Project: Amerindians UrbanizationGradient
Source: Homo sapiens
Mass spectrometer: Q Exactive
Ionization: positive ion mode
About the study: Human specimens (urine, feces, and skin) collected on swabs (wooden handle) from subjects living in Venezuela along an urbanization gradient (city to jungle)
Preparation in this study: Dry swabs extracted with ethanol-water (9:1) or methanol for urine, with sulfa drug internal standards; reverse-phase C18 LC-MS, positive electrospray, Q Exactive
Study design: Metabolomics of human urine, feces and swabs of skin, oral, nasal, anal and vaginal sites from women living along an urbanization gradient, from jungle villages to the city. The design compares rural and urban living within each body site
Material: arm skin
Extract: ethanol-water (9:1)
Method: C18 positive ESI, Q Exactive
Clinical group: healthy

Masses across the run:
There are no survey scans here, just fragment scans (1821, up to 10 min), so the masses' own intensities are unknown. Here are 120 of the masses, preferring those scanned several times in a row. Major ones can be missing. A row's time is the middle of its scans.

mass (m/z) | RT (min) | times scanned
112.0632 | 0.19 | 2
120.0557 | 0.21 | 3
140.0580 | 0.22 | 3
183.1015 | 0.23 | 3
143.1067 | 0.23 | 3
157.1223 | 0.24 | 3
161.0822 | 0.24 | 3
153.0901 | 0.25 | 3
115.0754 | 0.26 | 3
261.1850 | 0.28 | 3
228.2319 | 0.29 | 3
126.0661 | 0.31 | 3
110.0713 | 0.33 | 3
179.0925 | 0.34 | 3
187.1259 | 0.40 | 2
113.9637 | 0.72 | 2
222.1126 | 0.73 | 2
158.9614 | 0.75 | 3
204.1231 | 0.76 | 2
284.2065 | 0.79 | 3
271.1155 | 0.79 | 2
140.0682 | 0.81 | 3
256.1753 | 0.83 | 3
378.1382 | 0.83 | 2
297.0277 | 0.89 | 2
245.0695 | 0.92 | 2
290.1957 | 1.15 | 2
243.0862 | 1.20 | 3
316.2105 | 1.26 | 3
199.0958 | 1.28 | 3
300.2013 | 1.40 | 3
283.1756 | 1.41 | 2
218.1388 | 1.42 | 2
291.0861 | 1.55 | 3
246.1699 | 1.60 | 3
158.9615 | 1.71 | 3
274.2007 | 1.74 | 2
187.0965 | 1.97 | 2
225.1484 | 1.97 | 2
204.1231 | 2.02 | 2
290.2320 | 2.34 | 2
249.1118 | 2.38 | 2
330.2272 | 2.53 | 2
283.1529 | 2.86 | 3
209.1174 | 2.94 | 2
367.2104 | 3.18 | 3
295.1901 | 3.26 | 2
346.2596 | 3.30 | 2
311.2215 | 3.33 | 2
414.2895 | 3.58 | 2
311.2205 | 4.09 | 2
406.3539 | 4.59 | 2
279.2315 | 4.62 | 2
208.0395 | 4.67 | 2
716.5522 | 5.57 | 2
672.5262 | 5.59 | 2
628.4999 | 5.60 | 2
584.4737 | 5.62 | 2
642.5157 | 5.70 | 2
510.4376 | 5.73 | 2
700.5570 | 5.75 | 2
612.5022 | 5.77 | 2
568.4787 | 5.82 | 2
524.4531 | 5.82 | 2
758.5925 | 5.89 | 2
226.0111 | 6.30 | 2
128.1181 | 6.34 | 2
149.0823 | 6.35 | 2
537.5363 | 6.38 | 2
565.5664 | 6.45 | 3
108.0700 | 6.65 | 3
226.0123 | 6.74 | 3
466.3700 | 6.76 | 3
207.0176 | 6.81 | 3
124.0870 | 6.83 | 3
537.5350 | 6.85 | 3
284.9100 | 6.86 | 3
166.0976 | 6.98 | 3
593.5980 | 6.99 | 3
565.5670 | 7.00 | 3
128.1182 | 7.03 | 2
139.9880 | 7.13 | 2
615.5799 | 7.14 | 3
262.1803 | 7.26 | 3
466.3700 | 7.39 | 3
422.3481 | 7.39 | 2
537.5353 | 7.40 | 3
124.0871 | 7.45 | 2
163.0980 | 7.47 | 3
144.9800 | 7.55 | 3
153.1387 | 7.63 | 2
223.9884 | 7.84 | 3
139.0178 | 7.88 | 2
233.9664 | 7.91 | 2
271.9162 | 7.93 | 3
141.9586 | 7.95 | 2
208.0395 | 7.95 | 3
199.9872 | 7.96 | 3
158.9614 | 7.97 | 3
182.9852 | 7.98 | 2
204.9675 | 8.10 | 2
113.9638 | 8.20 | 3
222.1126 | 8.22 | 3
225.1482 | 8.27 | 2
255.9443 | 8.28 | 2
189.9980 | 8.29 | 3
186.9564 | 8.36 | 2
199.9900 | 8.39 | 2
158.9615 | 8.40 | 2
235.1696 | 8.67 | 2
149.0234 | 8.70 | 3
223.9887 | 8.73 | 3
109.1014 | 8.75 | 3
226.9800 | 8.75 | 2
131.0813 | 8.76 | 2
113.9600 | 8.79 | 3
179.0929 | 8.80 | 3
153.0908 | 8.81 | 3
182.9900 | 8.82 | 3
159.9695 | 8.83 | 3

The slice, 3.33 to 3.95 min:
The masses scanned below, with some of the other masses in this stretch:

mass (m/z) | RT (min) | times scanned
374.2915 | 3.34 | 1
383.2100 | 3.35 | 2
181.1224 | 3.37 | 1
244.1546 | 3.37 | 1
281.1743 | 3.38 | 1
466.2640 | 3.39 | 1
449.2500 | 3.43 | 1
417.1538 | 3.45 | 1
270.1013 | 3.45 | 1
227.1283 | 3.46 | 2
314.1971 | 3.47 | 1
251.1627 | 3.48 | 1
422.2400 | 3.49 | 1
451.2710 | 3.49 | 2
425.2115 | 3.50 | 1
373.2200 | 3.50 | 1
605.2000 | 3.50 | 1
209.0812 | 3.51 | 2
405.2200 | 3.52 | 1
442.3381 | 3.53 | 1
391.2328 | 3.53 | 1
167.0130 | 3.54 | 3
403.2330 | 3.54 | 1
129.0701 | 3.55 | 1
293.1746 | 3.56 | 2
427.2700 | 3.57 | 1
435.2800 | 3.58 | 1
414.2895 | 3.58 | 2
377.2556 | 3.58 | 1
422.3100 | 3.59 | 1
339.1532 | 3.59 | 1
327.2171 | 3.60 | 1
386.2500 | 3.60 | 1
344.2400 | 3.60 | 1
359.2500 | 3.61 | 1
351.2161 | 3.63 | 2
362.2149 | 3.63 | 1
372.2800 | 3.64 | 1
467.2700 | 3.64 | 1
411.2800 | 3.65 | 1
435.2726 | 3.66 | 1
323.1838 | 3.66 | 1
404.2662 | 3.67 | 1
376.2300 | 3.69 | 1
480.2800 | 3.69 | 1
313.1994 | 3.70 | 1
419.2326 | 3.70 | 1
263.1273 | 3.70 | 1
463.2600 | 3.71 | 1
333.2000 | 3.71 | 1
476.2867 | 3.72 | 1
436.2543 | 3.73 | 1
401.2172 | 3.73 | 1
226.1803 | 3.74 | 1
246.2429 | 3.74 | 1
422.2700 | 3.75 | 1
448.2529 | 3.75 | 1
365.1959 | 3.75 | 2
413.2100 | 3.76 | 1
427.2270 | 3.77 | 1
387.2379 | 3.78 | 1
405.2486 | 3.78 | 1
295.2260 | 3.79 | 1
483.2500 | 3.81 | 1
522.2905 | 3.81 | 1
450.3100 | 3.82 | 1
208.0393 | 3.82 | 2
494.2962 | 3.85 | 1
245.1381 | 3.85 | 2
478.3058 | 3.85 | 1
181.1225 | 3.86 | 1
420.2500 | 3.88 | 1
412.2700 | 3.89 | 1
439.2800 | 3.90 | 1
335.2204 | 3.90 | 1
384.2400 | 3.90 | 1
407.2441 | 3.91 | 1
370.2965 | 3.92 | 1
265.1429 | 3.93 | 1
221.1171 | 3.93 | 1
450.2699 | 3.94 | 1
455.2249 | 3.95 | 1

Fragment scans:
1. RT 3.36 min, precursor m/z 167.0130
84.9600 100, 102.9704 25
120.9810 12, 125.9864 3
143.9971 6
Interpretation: Reads as inorganic or metal-containing ion.

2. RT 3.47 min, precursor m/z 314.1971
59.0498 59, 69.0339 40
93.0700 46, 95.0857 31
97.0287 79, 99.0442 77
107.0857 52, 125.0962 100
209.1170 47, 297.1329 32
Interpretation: Likely formula C16H24O5 ([M+NH4]+, ion C16H28NO5+).
Peak assignments: 209.1170 = C12H17O3+; 125.0962 = C8H13O+; 107.0857 = C8H11+; 99.0442 = C5H7O2+; 97.0287 = C5H5O2+; 95.0857 = C7H11+; 93.0700 = C7H9+; 69.0339 = C4H5O+; 59.0498 = C3H7O+

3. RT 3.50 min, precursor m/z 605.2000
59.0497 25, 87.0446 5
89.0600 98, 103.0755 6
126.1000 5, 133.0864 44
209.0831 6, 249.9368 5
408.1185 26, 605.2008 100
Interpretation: Small ions: 133.0864 C6H13O3+, 103.0755 C5H11O2+, 89.0600 C4H9O2+, 59.0497 C3H7O+. Commonly read as 133.0864 (polyethylene glycol unit), 89.0600 (polyethylene glycol unit), though other structures fit.

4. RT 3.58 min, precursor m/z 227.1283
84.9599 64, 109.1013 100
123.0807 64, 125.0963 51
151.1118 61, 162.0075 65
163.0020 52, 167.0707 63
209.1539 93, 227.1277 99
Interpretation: Best ion formula, uncertain: C12H19O4+.
Peak assignments: 227.1277 = C12H19O4+ (precursor); 167.0707 = C9H11O3+ loss of C3H8O; 151.1118 = C10H15O+ loss of C2H4O3; 125.0963 = C8H13O+; 123.0807 = C8H11O+; 109.1013 = C8H13+

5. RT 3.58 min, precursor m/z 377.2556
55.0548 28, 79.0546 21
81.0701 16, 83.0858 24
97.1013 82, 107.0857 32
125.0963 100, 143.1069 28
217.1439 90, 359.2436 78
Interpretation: Best ion formula, uncertain: C19H37O7+.
Peak assignments: 359.2436 = C19H35O6+ loss of H2O; 217.1439 = C11H21O4+; 143.1069 = C8H15O2+; 125.0963 = C8H13O+; 107.0857 = C8H11+; 97.1013 = C7H13+; 83.0858 = C6H11+; 81.0701 = C6H9+; 79.0546 = C6H7+; 55.0548 = C4H7+

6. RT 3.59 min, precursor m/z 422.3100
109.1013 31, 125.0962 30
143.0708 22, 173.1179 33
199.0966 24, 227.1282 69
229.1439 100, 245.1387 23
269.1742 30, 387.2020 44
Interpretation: Tentatively the lipid MG 18:1;O3 (C21H40O7, [M+NH4]+).
Peak assignments: 229.1439 = C12H21O4+; 227.1282 = C12H19O4+; 199.0966 = C10H15O4+; 173.1179 = C9H17O3+; 143.0708 = C7H11O3+; 125.0962 = C8H13O+; 109.1013 = C8H13+

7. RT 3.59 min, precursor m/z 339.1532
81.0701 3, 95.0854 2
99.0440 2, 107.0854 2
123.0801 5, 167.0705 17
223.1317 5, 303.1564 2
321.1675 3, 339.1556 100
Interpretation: Small ions: 107.0854 C8H11+, 95.0854 C7H11+, 81.0701 C6H9+.

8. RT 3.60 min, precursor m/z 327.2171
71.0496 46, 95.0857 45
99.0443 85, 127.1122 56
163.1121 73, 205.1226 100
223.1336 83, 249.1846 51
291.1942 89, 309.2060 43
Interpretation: Ion formula C18H31O5+; adduct and structure open.
Peak assignments: 309.2060 = C18H29O4+ loss of H2O; 291.1942 = C18H27O3+ loss of 2 H2O; 249.1846 = C16H25O2+ loss of C2H6O3; 223.1336 = C13H19O3+; 163.1121 = C11H15O+; 127.1122 = C8H15O+; 99.0443 = C5H7O2+; 95.0857 = C7H11+; 71.0496 = C4H7O+

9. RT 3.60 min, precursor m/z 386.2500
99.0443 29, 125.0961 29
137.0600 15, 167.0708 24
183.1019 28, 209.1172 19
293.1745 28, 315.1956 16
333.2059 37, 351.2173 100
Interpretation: Small ions: 99.0443 C5H7O2+.

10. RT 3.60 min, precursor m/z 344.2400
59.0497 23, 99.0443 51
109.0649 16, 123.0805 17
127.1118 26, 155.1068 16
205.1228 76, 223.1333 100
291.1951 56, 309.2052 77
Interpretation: Small ions: 109.0649 C7H9O+, 99.0443 C5H7O2+, 59.0497 C3H7O+.

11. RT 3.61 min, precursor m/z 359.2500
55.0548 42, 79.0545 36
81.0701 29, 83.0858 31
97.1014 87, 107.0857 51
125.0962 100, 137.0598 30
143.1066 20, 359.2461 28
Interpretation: Small ions: 125.0962 C8H13O+, 107.0857 C8H11+, 97.1014 C7H13+, 83.0858 C6H11+, 81.0701 C6H9+, 79.0545 C6H7+, 55.0548 C4H7+.

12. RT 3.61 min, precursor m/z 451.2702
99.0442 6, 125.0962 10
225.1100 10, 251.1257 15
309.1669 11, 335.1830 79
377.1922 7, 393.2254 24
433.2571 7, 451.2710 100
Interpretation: Best ion formula, uncertain: C25H39O7+. A better scan would help confirm this.

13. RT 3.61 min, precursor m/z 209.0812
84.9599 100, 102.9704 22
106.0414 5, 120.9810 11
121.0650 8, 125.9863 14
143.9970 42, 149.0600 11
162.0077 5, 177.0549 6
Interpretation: Ion formula C11H13O4+; adduct and structure open. A better scan would help confirm this. Some main peaks are unassigned, so the spectrum may be mixed.

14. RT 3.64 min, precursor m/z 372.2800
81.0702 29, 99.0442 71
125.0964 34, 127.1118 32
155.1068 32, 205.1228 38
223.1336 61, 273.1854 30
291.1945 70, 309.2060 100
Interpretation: Small ions: 125.0964 C8H13O+, 99.0442 C5H7O2+, 81.0702 C6H9+.

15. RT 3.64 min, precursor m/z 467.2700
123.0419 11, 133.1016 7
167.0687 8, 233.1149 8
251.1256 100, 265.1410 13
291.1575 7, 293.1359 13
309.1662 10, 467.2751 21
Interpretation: Small ions: 133.1016 C10H13+.

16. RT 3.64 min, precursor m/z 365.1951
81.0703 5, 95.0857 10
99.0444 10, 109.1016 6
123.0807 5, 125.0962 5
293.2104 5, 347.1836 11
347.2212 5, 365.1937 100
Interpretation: Best ion formula, uncertain: C18H30NaO6+.
Peak assignments: 365.1937 = C18H30NaO6+ (precursor); 347.1836 = C18H28NaO5+ loss of H2O; 125.0962 = C8H13O+; 123.0807 = C8H11O+; 109.1016 = C8H13+; 99.0444 = C5H7O2+; 95.0857 = C7H11+; 81.0703 = C6H9+

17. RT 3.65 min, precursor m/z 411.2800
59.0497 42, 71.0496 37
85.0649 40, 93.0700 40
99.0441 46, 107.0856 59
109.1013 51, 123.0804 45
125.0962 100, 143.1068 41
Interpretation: Small ions: 143.1068 C8H15O2+, 109.1013 C8H13+, 107.0856 C8H11+, 93.0700 C7H9+, 85.0649 C5H9O+, 71.0496 C4H7O+, 59.0497 C3H7O+.

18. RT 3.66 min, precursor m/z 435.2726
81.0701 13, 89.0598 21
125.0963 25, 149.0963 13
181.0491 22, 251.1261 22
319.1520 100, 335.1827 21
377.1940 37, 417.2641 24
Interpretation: Tentative formulas, best first: C23H40NaO6+ 0.18. Precursor loses H2O to 417.2641. Small ions: 149.0963 C10H13O+, 125.0963 C8H13O+, 89.0598 C4H9O2+, 81.0701 C6H9+. Commonly read as 89.0598 (polyethylene glycol unit), though other structures fit.

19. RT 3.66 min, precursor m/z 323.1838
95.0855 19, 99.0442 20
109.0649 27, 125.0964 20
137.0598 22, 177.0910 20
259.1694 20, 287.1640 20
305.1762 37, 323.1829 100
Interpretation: Tentative formulas, best first: C18H27O5+ 0.90. Under C18H27O5+: fragments: 305.1762 C18H25O4+, 287.1640 C18H23O3+, 259.1694 C17H23O2+, 177.0910 C11H13O2+, 137.0598 C8H9O2+, 125.0964 C8H13O+, 109.0649 C7H9O+, 99.0442 C5H7O2+, 95.0855 C7H11+. Precursor loses 2 H2O to 287.1640.

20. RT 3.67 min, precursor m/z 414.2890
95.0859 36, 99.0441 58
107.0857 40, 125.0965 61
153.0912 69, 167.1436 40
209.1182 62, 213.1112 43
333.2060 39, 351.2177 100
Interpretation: Small ions: 167.1436 C11H19O+, 125.0965 C8H13O+, 107.0857 C8H11+, 95.0859 C7H11+.

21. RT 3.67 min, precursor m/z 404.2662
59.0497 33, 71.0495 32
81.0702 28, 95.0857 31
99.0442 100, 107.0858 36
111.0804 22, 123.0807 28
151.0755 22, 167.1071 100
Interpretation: Best ion formula, uncertain: C20H38NO7+. Another ion of the same compound would help confirm this.
Peak assignments: 167.1071 = C10H15O2+; 151.0755 = C9H11O2+; 123.0807 = C8H11O+; 111.0804 = C7H11O+; 107.0858 = C8H11+; 99.0442 = C5H7O2+; 95.0857 = C7H11+; 81.0702 = C6H9+; 71.0495 = C4H7O+; 59.0497 = C3H7O+

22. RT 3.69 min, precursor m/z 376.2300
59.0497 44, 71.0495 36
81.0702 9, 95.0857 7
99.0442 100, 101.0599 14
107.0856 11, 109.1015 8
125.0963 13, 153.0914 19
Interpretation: Tentative formulas, best first: C22H34NO2S+ 0.51; C16H35NNaO7+ 0.49. If right, neutral C22H33NO2S, [M+H]+. Under C22H34NO2S+: assigned product ions: 153.0914 C9H13O2+, 125.0963 C8H13O+, 109.1015 C8H13+, 107.0856 C8H11+, 101.0599 C5H9O2+, 99.0442 C5H7O2+, 95.0857 C7H11+, 81.0702 C6H9+, 71.0495 C4H7O+, 59.0497 C3H7O+.

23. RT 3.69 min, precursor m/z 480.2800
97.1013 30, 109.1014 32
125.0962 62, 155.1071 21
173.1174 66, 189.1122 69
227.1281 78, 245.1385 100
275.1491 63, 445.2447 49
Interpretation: Best ion formula, uncertain: C22H42NO10+.
Peak assignments: 445.2447 = C22H37O9+ loss of H2O + NH3; 275.1491 = C13H23O6+; 245.1385 = C12H21O5+; 227.1281 = C12H19O4+; 189.1122 = C9H17O4+; 173.1174 = C9H17O3+; 155.1071 = C9H15O2+; 125.0962 = C8H13O+; 109.1014 = C8H13+; 97.1013 = C7H13+

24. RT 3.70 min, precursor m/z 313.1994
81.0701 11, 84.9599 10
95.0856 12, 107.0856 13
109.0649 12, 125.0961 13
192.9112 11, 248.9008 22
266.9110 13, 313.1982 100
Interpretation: Small ions: 107.0856 C8H11+, 95.0856 C7H11+, 81.0701 C6H9+.

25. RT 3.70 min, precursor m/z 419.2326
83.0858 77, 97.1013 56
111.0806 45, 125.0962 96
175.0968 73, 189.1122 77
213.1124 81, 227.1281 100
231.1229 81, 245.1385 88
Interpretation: Tentative formulas, best first: C18H35N4O5S+ 0.18. Small ions: 125.0962 C8H13O+, 111.0806 C7H11O+, 97.1013 C7H13+, 83.0858 C6H11+.

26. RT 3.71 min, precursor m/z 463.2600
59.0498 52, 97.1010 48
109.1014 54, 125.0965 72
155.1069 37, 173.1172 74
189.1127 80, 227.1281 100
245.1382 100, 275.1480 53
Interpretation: Small ions: 155.1069 C9H15O2+, 125.0965 C8H13O+, 109.1014 C8H13+, 97.1010 C7H13+, 59.0498 C3H7O+.

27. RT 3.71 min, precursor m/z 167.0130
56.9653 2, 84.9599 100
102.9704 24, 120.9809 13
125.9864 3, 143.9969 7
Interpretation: Reads as inorganic or metal-containing ion.

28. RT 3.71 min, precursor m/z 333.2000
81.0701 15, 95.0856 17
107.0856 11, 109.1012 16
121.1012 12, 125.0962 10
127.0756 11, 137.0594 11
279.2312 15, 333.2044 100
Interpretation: Small ions: 127.0756 C7H11O2+, 121.1012 C9H13+, 109.1012 C8H13+, 107.0856 C8H11+, 95.0856 C7H11+, 81.0701 C6H9+.

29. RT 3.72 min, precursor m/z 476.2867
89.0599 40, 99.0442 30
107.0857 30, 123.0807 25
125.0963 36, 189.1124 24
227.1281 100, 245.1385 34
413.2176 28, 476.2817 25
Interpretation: Likely formula C23H38O9 ([M+NH4]+, ion C23H42NO9+). A better scan would help confirm this.
Peak assignments: 476.2817 = C23H42NO9+ (precursor); 413.2176 = C21H33O8+; 245.1385 = C12H21O5+; 227.1281 = C12H19O4+; 189.1124 = C9H17O4+; 125.0963 = C8H13O+; 123.0807 = C8H11O+; 107.0857 = C8H11+; 99.0442 = C5H7O2+; 89.0599 = C4H9O2+

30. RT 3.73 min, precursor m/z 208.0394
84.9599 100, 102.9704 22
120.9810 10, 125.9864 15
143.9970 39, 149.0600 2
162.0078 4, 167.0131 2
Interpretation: Probably not a sample metabolite as such: calcium adduct ion, CaC7H10N3O2+.

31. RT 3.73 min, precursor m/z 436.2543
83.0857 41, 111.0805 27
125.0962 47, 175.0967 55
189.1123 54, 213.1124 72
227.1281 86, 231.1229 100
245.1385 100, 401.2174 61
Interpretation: Best ion formula, uncertain: C20H38NO9+.
Peak assignments: 401.2174 = C20H33O8+ loss of H2O + NH3; 245.1385 = C12H21O5+; 231.1229 = C11H19O5+; 227.1281 = C12H19O4+; 213.1124 = C11H17O4+; 189.1123 = C9H17O4+; 175.0967 = C8H15O4+; 125.0962 = C8H13O+; 111.0805 = C7H11O+; 83.0857 = C6H11+

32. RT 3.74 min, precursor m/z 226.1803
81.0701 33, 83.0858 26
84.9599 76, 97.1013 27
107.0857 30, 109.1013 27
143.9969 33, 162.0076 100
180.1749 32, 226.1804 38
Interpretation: Best ion formula, uncertain: C13H24NO2+.
Peak assignments: 226.1804 = C13H24NO2+ (precursor); 180.1749 = C12H22N+ loss of CH2O2; 109.1013 = C8H13+; 107.0857 = C8H11+; 97.1013 = C7H13+; 83.0858 = C6H11+; 81.0701 = C6H9+

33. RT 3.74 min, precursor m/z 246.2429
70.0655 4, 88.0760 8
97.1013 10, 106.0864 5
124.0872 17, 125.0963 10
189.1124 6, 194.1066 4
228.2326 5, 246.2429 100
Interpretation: Best ion formula, uncertain: C14H32NO2+.
Peak assignments: 246.2429 = C14H32NO2+ (precursor); 228.2326 = C14H30NO+ loss of H2O; 125.0963 = C8H13O+; 106.0864 = C4H12NO2+; 97.1013 = C7H13+; 88.0760 = C4H10NO+; 70.0655 = C4H8N+

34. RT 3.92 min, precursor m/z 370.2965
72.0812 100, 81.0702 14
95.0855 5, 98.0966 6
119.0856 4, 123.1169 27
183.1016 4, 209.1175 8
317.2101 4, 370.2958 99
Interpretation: Formula C21H39NO4, ion [M+H]+. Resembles Methyl 1,2,2,6,6-pentamethyl-4-piperidinyl sebacate (COC(=O)CCCCCCCCC(=O)OC1CC(C)(C)N(C)C(C)(C)C1) but not peak for peak; possibly an isomer.
Peak assignments: 370.2958 = C21H40NO4+ (precursor); 123.1169 = C9H15+; 98.0966 = C6H12N+; 95.0855 = C7H11+; 81.0702 = C6H9+; 72.0812 = C4H10N+

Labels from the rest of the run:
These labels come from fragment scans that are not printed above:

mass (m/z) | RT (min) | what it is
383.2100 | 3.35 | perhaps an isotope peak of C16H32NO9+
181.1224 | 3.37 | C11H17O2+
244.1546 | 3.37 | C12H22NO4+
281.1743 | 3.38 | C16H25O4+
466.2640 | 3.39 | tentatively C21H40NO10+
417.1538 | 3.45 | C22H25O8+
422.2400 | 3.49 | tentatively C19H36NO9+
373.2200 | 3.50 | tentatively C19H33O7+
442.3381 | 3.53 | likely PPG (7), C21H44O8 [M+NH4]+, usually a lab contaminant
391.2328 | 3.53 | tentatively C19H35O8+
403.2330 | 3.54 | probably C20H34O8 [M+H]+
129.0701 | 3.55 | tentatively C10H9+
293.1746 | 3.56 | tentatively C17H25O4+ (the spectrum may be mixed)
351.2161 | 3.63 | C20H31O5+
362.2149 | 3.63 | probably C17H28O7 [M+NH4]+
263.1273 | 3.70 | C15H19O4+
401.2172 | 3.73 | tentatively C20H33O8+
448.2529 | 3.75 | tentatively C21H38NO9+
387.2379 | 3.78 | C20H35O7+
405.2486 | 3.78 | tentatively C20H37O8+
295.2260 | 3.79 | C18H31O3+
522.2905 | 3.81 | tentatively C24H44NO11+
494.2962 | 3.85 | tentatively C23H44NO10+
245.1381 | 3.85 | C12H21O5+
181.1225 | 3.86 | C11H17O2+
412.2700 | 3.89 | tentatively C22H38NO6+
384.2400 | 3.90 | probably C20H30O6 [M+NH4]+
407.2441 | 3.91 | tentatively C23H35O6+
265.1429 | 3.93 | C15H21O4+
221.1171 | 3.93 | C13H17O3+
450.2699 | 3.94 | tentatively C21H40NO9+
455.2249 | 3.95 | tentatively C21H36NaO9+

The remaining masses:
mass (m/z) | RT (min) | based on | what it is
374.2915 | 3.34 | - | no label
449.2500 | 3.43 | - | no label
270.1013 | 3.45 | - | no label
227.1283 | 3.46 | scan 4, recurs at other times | tentatively C12H19O4+ (perhaps background, or a peak's tail)
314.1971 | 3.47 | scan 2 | probably C16H24O5 [M+NH4]+
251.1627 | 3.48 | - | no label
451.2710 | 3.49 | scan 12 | tentatively C25H39O7+
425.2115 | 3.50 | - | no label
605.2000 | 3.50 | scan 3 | no label
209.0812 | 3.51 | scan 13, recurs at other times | probably C11H13O4+ (the spectrum may be mixed) (perhaps background, or a peak's tail)
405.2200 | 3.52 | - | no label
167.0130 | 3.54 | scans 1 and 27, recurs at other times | probably an inorganic or metal-containing ion (perhaps background, or a peak's tail)
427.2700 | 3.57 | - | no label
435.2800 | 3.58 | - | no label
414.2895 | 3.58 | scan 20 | no label
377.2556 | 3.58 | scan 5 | tentatively C19H37O7+
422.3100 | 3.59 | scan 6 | tentatively MG 18:1;O3, C21H40O7 [M+NH4]+
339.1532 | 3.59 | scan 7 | no label
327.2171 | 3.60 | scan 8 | C18H31O5+
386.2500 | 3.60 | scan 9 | no label
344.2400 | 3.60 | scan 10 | no label
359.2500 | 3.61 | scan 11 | no label
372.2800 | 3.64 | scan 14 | no label
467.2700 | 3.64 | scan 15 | no label
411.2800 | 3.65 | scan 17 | no label
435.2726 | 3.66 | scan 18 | no label
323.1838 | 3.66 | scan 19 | no label
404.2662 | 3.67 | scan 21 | tentatively C20H38NO7+
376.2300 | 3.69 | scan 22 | no label
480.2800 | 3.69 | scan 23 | tentatively C22H42NO10+
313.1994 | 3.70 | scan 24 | no label
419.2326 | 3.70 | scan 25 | no label
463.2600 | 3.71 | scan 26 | no label
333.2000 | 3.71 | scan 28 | no label
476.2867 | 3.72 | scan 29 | probably C23H38O9 [M+NH4]+
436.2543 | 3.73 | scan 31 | tentatively C20H38NO9+
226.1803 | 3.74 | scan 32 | tentatively C13H24NO2+
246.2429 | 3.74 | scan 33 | tentatively C14H32NO2+
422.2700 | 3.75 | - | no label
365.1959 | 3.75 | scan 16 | tentatively C18H30NaO6+
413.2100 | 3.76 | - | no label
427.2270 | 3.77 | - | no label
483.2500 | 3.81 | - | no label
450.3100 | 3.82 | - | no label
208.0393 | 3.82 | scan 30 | probably a calcium adduct ion
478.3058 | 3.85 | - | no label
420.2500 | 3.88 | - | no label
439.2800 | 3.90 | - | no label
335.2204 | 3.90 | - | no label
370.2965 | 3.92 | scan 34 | tentatively Methyl 1,2,2,6,6-pentamethyl-4-piperidinyl sebacate or an isomer, C21H39NO4 [M+H]+, usually a lab contaminant